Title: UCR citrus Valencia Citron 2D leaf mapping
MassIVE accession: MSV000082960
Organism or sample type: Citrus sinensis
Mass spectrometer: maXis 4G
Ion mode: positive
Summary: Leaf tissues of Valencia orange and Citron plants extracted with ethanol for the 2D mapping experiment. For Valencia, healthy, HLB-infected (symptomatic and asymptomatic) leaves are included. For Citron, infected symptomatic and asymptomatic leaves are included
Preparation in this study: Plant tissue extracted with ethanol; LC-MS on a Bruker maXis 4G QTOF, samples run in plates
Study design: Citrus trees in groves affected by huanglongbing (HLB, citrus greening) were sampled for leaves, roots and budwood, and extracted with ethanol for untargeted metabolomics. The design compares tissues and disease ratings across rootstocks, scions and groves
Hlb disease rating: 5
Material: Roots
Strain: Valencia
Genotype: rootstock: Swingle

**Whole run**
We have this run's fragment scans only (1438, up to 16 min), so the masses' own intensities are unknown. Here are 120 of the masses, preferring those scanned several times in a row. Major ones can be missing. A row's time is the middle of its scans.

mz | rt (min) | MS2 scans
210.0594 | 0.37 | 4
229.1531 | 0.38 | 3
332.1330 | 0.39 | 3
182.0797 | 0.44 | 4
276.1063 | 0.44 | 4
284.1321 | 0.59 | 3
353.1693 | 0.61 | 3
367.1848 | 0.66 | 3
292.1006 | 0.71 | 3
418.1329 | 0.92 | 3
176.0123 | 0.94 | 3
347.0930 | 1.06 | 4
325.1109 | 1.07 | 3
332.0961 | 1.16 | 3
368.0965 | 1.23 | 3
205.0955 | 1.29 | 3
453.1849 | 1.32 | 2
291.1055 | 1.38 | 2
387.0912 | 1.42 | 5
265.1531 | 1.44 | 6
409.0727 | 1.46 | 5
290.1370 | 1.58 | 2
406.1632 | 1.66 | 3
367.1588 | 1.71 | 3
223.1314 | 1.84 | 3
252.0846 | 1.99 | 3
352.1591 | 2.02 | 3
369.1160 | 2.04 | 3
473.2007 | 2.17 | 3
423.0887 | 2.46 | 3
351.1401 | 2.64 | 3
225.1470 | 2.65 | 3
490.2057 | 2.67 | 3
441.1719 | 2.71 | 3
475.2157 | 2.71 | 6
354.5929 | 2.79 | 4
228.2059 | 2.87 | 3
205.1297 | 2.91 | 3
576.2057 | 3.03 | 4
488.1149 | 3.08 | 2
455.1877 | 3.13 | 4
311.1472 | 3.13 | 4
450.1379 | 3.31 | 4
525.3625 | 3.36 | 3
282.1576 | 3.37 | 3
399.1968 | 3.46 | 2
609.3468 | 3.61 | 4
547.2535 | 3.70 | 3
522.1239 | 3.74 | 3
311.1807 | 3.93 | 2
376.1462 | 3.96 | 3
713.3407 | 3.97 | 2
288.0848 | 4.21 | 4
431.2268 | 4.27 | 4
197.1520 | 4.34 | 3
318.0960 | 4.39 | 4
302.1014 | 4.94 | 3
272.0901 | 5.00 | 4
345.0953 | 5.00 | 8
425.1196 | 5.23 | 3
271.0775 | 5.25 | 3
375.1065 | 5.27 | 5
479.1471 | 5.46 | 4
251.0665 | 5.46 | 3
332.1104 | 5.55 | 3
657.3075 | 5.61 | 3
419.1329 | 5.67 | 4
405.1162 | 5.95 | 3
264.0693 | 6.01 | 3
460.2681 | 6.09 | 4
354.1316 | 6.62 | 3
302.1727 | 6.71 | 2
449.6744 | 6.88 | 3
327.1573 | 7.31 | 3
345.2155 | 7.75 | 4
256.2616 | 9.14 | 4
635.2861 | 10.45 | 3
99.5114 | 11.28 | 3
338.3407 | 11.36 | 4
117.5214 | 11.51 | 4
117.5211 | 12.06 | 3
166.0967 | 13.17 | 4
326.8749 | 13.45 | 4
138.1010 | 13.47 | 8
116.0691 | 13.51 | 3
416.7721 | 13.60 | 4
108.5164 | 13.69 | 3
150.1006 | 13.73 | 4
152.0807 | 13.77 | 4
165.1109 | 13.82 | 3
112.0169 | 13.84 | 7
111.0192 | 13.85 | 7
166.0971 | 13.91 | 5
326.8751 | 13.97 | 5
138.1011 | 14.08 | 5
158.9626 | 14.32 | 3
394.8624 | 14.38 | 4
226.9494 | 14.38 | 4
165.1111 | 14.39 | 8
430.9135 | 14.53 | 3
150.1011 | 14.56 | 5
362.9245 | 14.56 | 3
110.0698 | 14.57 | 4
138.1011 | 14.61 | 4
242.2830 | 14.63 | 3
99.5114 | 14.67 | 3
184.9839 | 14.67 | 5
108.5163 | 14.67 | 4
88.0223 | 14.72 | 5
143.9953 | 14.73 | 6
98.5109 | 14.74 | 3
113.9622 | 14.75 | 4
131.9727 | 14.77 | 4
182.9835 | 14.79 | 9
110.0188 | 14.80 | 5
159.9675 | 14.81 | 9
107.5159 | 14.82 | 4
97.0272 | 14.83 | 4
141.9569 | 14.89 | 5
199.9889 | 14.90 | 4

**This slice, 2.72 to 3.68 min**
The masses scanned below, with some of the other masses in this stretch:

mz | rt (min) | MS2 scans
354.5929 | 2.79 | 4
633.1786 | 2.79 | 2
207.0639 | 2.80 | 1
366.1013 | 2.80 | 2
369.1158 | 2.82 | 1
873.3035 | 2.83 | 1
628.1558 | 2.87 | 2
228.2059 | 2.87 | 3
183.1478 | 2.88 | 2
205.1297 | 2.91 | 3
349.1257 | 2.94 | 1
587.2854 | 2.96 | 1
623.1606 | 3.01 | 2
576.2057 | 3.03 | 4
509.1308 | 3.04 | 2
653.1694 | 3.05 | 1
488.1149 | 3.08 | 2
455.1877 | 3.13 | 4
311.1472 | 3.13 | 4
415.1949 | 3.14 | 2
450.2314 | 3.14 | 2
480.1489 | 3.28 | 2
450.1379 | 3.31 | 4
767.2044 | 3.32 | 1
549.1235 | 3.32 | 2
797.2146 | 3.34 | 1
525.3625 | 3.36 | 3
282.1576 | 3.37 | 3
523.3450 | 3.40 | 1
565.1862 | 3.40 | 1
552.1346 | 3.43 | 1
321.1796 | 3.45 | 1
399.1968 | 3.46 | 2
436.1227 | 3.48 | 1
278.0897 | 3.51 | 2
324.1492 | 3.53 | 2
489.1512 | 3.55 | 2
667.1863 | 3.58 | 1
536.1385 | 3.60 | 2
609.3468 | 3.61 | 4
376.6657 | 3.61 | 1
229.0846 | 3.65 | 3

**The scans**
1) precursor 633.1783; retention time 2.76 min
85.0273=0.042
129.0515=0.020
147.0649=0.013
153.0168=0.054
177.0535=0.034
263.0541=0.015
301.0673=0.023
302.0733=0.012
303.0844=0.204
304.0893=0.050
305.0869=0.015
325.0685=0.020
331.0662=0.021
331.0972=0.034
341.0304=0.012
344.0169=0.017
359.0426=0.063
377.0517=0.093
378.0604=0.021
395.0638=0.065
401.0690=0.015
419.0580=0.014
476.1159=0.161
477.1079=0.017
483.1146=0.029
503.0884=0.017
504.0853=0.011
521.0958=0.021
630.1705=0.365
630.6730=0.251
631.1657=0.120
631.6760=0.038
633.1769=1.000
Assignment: Composition C28H34NaO15+; not identified further.

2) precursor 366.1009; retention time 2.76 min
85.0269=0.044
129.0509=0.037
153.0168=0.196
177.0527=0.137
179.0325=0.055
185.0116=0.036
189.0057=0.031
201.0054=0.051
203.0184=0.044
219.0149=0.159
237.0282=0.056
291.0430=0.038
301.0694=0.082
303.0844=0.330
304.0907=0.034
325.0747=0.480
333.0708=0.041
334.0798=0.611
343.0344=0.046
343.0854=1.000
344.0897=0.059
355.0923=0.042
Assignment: Ion formula probably C17H20NO6S+. This scan alone may not settle the call. Much of the strong signal is not assigned to this ion.

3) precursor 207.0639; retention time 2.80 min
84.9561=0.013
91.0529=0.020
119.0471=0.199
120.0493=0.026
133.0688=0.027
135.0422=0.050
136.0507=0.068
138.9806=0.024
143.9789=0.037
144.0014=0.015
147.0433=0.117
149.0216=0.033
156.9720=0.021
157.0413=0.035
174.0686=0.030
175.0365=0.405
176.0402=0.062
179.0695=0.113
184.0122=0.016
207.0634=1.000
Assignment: Composition C11H11O4+; not identified further. This scan alone may not settle the call.

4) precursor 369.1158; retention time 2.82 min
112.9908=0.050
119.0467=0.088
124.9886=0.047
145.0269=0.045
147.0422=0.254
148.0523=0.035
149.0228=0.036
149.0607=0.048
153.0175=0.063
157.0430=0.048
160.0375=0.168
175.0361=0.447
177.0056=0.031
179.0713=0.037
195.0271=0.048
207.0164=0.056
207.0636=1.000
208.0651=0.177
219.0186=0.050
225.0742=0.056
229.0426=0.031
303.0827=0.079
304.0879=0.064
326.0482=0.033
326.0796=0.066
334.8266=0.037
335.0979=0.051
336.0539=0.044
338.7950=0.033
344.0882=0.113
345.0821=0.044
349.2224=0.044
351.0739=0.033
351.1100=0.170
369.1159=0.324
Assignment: Ion formula probably C17H21O9+. Estimated probability 0.57.
Peak formulas, by exact mass: 369.1159 = C17H21O9+ precursor; 351.1100 = C17H19O8+ (H2O lost); 225.0742 = C11H13O5+ (C6H8O4 lost); 207.0636 = C11H11O4+ (C6H10O5 lost); 195.0271 = C9H7O5+ (C8H14O4 lost); 153.0175 = C7H5O4+; 149.0607 = C9H9O2+; 145.0269 = C9H5O2+

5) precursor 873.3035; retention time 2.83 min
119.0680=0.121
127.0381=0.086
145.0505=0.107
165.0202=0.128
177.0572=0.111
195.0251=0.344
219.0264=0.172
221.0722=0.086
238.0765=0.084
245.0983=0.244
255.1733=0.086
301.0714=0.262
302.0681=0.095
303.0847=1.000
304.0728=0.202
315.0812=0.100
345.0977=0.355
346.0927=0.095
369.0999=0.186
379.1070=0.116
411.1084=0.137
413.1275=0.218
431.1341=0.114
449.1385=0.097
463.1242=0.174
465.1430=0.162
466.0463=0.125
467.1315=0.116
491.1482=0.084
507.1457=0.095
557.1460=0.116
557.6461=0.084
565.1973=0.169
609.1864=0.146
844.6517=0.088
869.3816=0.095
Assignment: Ion formula probably C39H53O22+. Estimated probability 0.56.
Peak formulas, by exact mass: 565.1973 = C20H37O18+; 557.1460 = C24H29O15+; 507.1457 = C24H27O12+; 463.1242 = C22H23O11+; 449.1385 = C29H21O5+; 431.1341 = C22H23O9+; 413.1275 = C15H25O13+; 411.1084 = C22H19O8+; 379.1070 = C11H23O14+; 345.0977 = C18H17O7+; 303.0847 = C16H15O6+; 301.0714 = C16H13O6+; 255.1733 = C18H23O+; 145.0505 = C6H9O4+; 127.0381 = C6H7O3+
Candidates for C39H52O22 [M+H]+, with the chance of each: COc1cc(C2CC(=O)c3c(O)cc(OC4OC(COC(=O)CC(C)(C)O)C(O)C(O)C4OC4OC(C)C(O)C(OC5OC(CO)C(O)C(O)C5O)C4O)cc3O2)ccc1O (in silico), p=0.10; other, p=0.90

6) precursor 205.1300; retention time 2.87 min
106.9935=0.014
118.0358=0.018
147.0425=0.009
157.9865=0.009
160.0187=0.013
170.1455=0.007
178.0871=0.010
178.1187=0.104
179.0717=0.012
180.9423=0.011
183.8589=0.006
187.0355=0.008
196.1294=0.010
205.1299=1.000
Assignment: Ion formula probably C10H18N2NaO+. This scan alone may not settle the call. Estimated probability 0.82.
Peak formulas, by exact mass: 205.1299 = C10H18N2NaO+ precursor; 178.1187 = C9H17NNaO+ (HCN lost)

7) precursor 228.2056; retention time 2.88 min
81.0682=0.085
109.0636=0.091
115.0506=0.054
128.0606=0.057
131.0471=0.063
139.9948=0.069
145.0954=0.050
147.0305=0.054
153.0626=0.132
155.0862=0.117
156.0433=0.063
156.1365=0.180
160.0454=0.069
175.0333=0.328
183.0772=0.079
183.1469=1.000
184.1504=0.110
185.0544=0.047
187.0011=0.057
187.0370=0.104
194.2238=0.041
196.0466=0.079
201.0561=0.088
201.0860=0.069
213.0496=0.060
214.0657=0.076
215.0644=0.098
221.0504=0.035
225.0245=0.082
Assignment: Mass differences fit C2H7N to 183.1469.

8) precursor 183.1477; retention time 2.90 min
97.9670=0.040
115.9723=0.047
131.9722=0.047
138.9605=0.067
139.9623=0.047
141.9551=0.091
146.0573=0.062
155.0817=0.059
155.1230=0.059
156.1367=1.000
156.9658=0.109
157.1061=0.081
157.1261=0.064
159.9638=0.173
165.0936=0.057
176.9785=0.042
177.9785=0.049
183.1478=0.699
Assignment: Likely formula C10H18N2O ([M+H]+, ion C10H19N2O+). This scan alone may not settle the call. Estimated probability 0.86.
Peak formulas, by exact mass: 183.1478 = C10H19N2O+ precursor; 156.1367 = C9H18NO+ (HCN lost)

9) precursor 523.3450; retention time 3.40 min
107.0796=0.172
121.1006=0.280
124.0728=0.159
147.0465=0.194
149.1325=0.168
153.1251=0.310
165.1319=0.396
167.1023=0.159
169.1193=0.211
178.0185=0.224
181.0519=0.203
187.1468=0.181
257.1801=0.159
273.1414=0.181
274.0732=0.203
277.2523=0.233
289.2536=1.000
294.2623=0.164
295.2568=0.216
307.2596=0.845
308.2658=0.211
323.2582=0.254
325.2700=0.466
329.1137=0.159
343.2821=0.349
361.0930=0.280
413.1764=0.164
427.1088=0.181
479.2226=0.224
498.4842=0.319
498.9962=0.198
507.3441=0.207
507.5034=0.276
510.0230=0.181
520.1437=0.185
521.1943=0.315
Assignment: Mass differences fit C6H12O6 to 343.2821. Low-mass fragments fit 149.1325 C11H17+.

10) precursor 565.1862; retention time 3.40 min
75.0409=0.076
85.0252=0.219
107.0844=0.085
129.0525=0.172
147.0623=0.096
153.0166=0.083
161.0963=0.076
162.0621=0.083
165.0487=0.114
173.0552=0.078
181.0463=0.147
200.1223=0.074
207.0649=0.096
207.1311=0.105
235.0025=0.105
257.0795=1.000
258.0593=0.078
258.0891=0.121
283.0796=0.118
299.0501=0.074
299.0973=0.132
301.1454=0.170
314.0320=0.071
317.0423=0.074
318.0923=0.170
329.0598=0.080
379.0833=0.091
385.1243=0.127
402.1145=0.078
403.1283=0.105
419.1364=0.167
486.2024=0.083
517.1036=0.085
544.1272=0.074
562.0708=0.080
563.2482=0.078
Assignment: Likely formula C27H32O13 ([M+H]+, ion C27H33O13+). Estimated probability 0.88. Likely class: Flavonoids. This scan alone may not settle the call.
Peak formulas, by exact mass: 419.1364 = C21H23O9+ (C6H10O4 lost); 385.1243 = C21H21O7+ (C6H12O6 lost); 379.0833 = C14H19O12+ (C13H14O lost); 301.1454 = C18H21O4+; 299.0973 = C10H19O10+; 283.0796 = C13H15O7+; 257.0795 = C15H13O4+; 207.0649 = C11H11O4+; 161.0963 = C11H13O+; 107.0844 = C8H11+
Candidates for C27H32O13 [M+H]+, with the chance of each: Pinocembrin 7-rhamnosylglucoside, CC1OC(OC2C(Oc3cc(O)c4c(c3)OC(c3ccccc3)CC4=O)OC(CO)C(O)C2O)C(O)C(O)C1O, p=0.09; CC1OC(OCC2OC(Oc3cc(O)c4c(c3)OC(c3ccccc3)CC4=O)C(O)C(O)C2O)C(O)C(O)C1O, p=0.06; other, p=0.85

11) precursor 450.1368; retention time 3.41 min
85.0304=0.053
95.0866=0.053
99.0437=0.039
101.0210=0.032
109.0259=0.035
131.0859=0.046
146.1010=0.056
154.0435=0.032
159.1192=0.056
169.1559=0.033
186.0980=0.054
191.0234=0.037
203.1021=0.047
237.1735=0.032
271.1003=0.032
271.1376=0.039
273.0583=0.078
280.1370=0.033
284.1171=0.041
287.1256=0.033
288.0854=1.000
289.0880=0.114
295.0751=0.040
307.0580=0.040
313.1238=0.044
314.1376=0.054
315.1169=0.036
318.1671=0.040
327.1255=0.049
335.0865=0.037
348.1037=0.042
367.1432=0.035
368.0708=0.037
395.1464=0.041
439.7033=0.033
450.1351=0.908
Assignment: Ion formula probably C21H24NO10+. This scan alone may not settle the call. Estimated probability 0.67.
Peak formulas, by exact mass: 450.1351 = C21H24NO10+ precursor; 314.1376 = C18H20NO4+ (C3H4O6 lost); 288.0854 = C15H14NO5+ (C6H10O5 lost); 273.0583 = C11H13O8+ (C10H11NO2 lost); 131.0859 = C10H11+; 95.0866 = C7H11+

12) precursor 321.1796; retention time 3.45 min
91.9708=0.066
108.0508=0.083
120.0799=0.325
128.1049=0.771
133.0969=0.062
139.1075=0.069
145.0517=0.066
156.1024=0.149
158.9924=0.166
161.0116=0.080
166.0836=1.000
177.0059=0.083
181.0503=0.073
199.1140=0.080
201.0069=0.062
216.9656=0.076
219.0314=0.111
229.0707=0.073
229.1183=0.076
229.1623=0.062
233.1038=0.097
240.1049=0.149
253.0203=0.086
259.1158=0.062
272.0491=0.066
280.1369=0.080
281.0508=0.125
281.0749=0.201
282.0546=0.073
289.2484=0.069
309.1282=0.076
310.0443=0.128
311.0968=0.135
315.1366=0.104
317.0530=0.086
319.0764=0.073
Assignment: Ion formula probably C17H25N2O4+. This scan alone may not settle the call. Much of the strong signal is not assigned to this ion.

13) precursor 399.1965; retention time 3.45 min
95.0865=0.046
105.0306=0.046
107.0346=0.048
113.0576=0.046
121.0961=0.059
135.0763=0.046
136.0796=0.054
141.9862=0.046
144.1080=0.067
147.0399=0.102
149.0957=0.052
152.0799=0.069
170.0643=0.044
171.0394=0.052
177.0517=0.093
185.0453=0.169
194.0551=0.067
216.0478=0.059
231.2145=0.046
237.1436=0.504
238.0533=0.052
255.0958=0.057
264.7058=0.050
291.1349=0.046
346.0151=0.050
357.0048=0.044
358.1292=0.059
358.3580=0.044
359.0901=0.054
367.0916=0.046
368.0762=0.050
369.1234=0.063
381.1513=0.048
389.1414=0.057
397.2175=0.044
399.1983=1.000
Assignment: Ion formula probably C18H32NaO8+. This scan alone may not settle the call.

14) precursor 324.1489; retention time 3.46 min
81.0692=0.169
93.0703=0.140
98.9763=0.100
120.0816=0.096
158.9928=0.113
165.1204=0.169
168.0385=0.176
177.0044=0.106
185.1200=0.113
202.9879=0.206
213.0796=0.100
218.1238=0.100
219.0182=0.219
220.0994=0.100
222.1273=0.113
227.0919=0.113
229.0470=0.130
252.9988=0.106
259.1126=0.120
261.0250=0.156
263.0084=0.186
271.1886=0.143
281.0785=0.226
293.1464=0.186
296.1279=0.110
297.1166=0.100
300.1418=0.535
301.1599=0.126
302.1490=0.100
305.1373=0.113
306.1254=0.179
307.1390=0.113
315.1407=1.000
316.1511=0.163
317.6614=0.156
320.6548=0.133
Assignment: Low-mass fragments fit 120.0816 C8H10N+, 93.0703 C7H9+.

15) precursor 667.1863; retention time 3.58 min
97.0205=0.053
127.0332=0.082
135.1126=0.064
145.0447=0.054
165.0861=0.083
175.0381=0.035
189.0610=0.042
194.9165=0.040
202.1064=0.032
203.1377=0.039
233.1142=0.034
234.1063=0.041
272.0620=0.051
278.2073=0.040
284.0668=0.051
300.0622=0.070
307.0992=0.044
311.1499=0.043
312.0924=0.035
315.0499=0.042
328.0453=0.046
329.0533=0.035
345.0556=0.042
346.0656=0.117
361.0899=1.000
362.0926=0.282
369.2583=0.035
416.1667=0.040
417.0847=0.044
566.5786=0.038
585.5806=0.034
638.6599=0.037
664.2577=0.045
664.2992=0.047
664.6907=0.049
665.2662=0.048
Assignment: Likely formula C30H34O17 ([M+H]+, ion C30H35O17+). Estimated probability 0.76.
Peak formulas, by exact mass: 361.0899 = C18H17O8+; 315.0499 = C16H11O7+; 311.1499 = C16H23O6+; 307.0992 = C12H19O9+
Candidates for C30H34O17 [M+H]+, with the chance of each: Sudachiin C, COc1cc(-c2cc(=O)c3c(O)c(OC)c(OC4OC(COC(=O)CC(C)(O)COC=O)C(O)C(O)C4O)c(OC)c3o2)ccc1O, p=0.07; Sudachiin B, COc1cc(-c2cc(=O)c3c(O)c(OC)c(O)c(OC)c3o2)ccc1OC1OC(COC(=O)CC(C)(O)COC=O)C(O)C(O)C1O, p=0.04; other, p=0.89

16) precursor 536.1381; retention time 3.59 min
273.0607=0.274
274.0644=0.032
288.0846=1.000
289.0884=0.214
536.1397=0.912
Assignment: Composition C24H26NO13+; not identified further. This scan alone may not settle the call. Estimated probability 0.92.
Peak formulas, by exact mass: 536.1397 = C24H26NO13+ precursor; 288.0846 = C15H14NO5+; 273.0607 = C11H13O8+

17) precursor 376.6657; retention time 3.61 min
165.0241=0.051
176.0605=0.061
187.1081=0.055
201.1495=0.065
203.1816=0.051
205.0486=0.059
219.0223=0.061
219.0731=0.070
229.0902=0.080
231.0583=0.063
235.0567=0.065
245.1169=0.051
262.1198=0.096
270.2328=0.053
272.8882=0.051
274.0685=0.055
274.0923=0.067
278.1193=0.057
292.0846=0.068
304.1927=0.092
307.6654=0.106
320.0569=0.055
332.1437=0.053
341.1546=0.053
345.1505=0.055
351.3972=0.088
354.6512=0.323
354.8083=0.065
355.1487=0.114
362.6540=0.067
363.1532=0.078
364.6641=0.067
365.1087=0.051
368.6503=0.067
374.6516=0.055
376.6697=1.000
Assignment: Likely inorganic or metal-containing ion. This scan alone may not settle the call. Estimated probability 0.71.

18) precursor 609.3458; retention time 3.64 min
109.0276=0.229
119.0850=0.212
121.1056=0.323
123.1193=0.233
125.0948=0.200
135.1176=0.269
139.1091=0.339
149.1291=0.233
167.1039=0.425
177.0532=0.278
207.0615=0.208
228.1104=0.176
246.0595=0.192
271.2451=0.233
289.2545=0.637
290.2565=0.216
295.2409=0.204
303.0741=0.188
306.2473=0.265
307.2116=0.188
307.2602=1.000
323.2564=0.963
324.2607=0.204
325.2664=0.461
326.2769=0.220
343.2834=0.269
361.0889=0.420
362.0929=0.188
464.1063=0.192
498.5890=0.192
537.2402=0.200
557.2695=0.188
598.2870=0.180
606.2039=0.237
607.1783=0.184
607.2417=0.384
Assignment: Ion formula probably C29H53O13+. Another ion of the same compound would help confirm this. Much of the strong signal is not assigned to this ion.

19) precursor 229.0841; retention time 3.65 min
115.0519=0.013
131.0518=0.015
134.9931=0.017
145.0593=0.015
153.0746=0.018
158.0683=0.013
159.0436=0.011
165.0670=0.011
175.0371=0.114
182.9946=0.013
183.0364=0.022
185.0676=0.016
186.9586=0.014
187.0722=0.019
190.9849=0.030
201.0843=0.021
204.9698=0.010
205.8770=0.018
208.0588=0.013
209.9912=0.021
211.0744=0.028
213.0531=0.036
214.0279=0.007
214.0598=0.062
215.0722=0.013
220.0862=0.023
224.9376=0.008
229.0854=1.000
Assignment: Composition C14H13O3+; not identified further. This scan alone may not settle the call.

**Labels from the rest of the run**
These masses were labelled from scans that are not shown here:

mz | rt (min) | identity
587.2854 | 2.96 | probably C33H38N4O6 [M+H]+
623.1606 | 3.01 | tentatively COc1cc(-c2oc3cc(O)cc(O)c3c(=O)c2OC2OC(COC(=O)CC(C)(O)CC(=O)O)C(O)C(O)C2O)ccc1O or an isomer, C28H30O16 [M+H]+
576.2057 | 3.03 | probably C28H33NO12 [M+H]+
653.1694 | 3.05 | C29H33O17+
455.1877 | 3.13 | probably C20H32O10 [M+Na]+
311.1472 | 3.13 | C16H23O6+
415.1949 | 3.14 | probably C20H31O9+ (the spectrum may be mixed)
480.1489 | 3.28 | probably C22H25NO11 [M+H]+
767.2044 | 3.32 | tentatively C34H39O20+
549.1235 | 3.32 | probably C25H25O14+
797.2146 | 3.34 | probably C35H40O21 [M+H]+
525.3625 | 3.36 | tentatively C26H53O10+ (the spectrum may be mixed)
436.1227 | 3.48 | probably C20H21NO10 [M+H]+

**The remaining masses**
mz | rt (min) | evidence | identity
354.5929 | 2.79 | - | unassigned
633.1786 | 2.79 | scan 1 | probably C28H34NaO15+
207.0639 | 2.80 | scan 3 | probably C11H11O4+
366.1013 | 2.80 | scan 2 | tentatively C17H20NO6S+ (the spectrum may be mixed)
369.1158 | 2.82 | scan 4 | tentatively C17H21O9+
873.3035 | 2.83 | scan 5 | tentatively C39H53O22+
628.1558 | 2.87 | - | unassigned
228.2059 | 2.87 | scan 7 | unassigned
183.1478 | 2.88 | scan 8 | probably C10H18N2O [M+H]+
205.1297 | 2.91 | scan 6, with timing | probably [M+Na]+ of the molecule that gives 183.1478 (C10H18N2O)
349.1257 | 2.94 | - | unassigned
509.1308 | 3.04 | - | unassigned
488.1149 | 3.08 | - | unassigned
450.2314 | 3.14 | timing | probably [M+NH4]+ of the molecule that gives 455.1877 (C20H32O10)
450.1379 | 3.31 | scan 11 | tentatively C21H24NO10+
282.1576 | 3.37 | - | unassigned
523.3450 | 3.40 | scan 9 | unassigned
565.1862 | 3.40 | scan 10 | probably C27H32O13 [M+H]+
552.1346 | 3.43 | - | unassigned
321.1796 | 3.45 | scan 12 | tentatively C17H25N2O4+ (the spectrum may be mixed)
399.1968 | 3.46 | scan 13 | tentatively C18H32NaO8+
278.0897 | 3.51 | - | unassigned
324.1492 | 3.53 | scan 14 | unassigned
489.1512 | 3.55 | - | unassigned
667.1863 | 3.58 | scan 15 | probably C30H34O17 [M+H]+
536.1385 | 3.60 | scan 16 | probably C24H26NO13+
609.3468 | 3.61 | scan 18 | tentatively C29H53O13+ (the spectrum may be mixed)
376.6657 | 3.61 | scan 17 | probably an inorganic or metal-containing ion
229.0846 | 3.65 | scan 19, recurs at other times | probably C14H13O3+ (perhaps background, or a peak's tail)

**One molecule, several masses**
- At 2.88 min, 2 masses probably come from one molecule, C10H18N2O: 183.1478 [M+H]+ and 205.1297 [M+Na]+.
- At 3.13 min, 2 masses probably come from one molecule, C20H32O10: 455.1877 [M+Na]+ and 450.2314 [M+NH4]+.